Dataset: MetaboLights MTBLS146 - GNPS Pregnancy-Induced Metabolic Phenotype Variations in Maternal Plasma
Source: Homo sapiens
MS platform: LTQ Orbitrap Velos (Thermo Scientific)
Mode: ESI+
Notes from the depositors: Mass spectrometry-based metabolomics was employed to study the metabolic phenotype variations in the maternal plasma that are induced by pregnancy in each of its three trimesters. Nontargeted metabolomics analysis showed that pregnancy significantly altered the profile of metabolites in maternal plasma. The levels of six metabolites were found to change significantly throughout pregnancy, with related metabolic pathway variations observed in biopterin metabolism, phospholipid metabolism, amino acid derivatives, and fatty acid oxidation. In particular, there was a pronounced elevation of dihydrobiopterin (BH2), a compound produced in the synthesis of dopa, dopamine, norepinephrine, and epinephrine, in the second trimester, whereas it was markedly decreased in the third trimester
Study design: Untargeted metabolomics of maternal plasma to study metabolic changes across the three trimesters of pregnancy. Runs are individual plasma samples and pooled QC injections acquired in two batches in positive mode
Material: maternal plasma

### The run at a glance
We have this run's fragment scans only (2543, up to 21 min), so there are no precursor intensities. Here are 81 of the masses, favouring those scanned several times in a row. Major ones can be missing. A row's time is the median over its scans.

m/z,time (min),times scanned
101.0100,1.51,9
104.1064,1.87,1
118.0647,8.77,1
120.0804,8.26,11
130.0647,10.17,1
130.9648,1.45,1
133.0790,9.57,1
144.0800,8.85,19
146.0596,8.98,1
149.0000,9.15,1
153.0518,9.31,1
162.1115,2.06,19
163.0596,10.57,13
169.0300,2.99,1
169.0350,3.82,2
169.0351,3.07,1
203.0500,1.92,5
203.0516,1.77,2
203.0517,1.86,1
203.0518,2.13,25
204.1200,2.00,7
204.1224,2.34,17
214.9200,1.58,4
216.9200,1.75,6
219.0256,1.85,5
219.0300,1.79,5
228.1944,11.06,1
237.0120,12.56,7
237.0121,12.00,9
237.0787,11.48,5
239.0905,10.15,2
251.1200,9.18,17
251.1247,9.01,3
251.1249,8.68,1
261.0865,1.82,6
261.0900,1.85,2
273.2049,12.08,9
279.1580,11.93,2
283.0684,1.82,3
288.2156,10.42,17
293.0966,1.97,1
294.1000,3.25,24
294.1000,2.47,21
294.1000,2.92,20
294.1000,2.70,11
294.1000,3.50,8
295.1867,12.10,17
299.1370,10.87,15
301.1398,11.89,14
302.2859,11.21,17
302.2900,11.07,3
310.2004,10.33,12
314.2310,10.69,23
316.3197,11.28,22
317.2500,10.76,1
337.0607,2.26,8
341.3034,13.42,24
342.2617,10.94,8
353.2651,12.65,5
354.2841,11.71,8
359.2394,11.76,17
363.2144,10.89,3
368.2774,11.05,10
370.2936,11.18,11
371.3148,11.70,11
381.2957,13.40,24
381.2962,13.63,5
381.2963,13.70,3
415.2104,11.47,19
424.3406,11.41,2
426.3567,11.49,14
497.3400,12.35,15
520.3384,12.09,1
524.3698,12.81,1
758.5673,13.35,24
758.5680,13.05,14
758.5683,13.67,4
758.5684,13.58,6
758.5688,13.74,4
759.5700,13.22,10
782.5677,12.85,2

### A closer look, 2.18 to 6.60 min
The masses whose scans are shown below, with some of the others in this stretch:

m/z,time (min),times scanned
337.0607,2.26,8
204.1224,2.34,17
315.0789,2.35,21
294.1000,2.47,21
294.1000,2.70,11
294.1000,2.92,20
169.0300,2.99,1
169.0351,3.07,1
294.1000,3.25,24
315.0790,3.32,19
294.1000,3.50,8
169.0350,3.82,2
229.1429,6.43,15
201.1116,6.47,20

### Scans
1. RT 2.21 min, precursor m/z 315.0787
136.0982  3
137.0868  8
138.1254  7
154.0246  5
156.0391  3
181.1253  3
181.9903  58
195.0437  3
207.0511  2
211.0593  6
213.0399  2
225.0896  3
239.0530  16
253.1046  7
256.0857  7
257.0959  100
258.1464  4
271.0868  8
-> Tentative composition C10H16N2NaO8+. This scan alone may not settle the call. Much of the strong signal is not assigned to this ion.

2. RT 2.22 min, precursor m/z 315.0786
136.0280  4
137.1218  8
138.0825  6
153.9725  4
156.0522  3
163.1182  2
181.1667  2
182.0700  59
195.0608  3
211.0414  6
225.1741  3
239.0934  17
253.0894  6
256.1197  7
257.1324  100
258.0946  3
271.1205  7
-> Tentative composition C10H16N2NaO8+. This scan alone may not settle the call. Much of the strong signal is not assigned to this ion.

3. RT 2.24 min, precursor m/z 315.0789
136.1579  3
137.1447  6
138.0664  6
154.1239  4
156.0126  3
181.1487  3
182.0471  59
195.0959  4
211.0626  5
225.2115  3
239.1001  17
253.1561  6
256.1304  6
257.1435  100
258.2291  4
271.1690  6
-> Tentative composition C10H16N2NaO8+. This scan alone may not settle the call. Much of the strong signal is not assigned to this ion.

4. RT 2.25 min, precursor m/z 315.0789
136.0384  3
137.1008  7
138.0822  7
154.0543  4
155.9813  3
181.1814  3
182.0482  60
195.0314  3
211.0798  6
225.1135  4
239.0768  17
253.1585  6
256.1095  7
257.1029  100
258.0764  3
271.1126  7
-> Tentative composition C10H16N2NaO8+. Much of the strong signal is not assigned to this ion.

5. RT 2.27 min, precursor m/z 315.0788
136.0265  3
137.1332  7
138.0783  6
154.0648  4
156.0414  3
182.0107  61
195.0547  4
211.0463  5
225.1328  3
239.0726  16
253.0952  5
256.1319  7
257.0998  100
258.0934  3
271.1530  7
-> Tentative composition C10H16N2NaO8+. This scan alone may not settle the call. Much of the strong signal is not assigned to this ion.

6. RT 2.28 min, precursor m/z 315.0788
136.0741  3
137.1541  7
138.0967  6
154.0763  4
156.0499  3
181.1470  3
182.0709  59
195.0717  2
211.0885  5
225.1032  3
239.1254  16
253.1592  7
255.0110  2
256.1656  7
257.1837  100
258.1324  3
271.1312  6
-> Tentative composition C10H16N2NaO8+. This scan alone may not settle the call. Much of the strong signal is not assigned to this ion.

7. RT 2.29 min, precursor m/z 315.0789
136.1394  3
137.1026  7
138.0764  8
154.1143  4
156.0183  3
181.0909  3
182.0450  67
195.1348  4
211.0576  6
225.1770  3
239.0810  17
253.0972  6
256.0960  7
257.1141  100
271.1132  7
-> Tentative composition C10H16N2NaO8+. This scan alone may not settle the call. Much of the strong signal is not assigned to this ion.

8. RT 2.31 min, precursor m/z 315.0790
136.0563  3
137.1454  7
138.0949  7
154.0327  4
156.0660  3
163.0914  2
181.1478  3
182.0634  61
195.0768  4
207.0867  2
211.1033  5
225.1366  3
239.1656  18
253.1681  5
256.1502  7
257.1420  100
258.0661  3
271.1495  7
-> Tentative composition C10H16N2NaO8+. This scan alone may not settle the call. Much of the strong signal is not assigned to this ion.

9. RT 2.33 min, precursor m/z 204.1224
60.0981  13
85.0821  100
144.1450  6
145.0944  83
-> The ion is C9H18NO4+. This scan alone may not settle the call. Much of the strong signal is not assigned to this ion.

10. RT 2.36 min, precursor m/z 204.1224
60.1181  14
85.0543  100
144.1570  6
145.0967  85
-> The ion is C9H18NO4+. This scan alone may not settle the call. Much of the strong signal is not assigned to this ion.

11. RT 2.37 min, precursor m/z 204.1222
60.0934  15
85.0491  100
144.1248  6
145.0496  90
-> The ion is C9H18NO4+. This scan alone may not settle the call.

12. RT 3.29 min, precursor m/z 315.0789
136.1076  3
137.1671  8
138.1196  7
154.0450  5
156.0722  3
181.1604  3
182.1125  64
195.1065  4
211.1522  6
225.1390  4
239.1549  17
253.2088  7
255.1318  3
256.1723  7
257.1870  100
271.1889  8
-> Tentative composition C10H16N2NaO8+. This scan alone may not settle the call. Much of the strong signal is not assigned to this ion.

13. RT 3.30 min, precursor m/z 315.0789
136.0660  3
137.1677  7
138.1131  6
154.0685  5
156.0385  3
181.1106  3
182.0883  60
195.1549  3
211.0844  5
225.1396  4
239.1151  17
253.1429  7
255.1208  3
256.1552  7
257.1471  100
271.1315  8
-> The ion is C10H16N2NaO8+. This scan alone may not settle the call. Much of the strong signal is not assigned to this ion.

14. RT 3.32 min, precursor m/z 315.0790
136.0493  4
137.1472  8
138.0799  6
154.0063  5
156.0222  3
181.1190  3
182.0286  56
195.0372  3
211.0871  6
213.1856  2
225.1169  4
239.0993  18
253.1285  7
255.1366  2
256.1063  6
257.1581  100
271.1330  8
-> The ion is C10H16N2NaO8+. This scan alone may not settle the call. Much of the strong signal is not assigned to this ion.

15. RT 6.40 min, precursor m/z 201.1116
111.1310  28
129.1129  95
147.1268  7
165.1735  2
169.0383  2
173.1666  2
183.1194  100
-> Tentative composition C10H17O4+. This scan alone may not settle the call. Much of the strong signal is not assigned to this ion.

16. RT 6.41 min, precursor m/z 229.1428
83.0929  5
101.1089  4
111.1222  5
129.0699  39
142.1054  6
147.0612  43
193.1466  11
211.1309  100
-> Tentative composition C12H21O4+. This scan alone may not settle the call. Estimated probability 0.88.
Peak formulas, by exact mass: 129.0699 = C10H9+; 211.1309 = C12H19O3+

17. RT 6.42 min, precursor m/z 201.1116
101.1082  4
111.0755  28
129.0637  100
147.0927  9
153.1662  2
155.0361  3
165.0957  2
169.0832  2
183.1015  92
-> Tentative composition C10H17O4+. This scan alone may not settle the call. Much of the strong signal is not assigned to this ion.

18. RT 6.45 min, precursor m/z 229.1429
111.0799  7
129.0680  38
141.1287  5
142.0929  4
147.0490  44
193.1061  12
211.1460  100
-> Tentative composition C12H21O4+. This scan alone may not settle the call. Much of the strong signal is not assigned to this ion.

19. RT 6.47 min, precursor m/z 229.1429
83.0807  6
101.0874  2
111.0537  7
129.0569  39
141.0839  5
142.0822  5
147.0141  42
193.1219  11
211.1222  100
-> Tentative composition C12H21O4+. This scan alone may not settle the call. Much of the strong signal is not assigned to this ion.

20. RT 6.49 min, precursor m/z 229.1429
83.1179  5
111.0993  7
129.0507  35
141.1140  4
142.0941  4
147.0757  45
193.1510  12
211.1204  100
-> Tentative composition C12H21O4+. This scan alone may not settle the call. Much of the strong signal is not assigned to this ion.

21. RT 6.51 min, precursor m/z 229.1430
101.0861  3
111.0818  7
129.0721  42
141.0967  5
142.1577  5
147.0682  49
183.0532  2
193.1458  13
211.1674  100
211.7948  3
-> The ion is C12H21O4+. This scan alone may not settle the call. Much of the strong signal is not assigned to this ion.

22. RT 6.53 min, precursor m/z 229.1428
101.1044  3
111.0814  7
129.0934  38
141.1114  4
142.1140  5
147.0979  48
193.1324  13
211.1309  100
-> Tentative composition C12H21O4+. This scan alone may not settle the call. Estimated probability 0.68.
Peak formulas, by exact mass: 111.0814 = C7H11O+; 211.1309 = C12H19O3+

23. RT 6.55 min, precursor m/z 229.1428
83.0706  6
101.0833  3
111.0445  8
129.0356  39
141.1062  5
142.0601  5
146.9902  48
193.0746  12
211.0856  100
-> Tentative composition C12H21O4+. This scan alone may not settle the call. Much of the strong signal is not assigned to this ion.

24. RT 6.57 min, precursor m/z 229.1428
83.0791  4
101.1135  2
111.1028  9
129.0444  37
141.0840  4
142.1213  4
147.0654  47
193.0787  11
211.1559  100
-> Tentative composition C12H21O4+. This scan alone may not settle the call. Much of the strong signal is not assigned to this ion.

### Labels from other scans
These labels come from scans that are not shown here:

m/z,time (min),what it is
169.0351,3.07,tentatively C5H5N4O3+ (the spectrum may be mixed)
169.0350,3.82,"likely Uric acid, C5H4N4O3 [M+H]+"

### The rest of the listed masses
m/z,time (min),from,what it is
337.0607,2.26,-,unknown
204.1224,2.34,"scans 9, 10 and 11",probably C9H18NO4+ (the spectrum may be mixed)
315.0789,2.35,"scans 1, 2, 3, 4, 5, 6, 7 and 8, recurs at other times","tentatively C10H16N2NaO8+ (the spectrum may be mixed) (perhaps background, or a peak's tail)"
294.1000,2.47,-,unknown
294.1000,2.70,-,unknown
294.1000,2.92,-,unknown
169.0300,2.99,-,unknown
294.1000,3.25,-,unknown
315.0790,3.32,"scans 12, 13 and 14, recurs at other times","tentatively C10H16N2NaO8+ (the spectrum may be mixed) (perhaps background, or a peak's tail)"
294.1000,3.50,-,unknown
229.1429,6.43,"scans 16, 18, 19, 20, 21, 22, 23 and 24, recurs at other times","tentatively C12H21O4+ (perhaps background, or a peak's tail)"
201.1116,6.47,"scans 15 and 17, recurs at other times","tentatively C10H17O4+ (the spectrum may be mixed) (perhaps background, or a peak's tail)"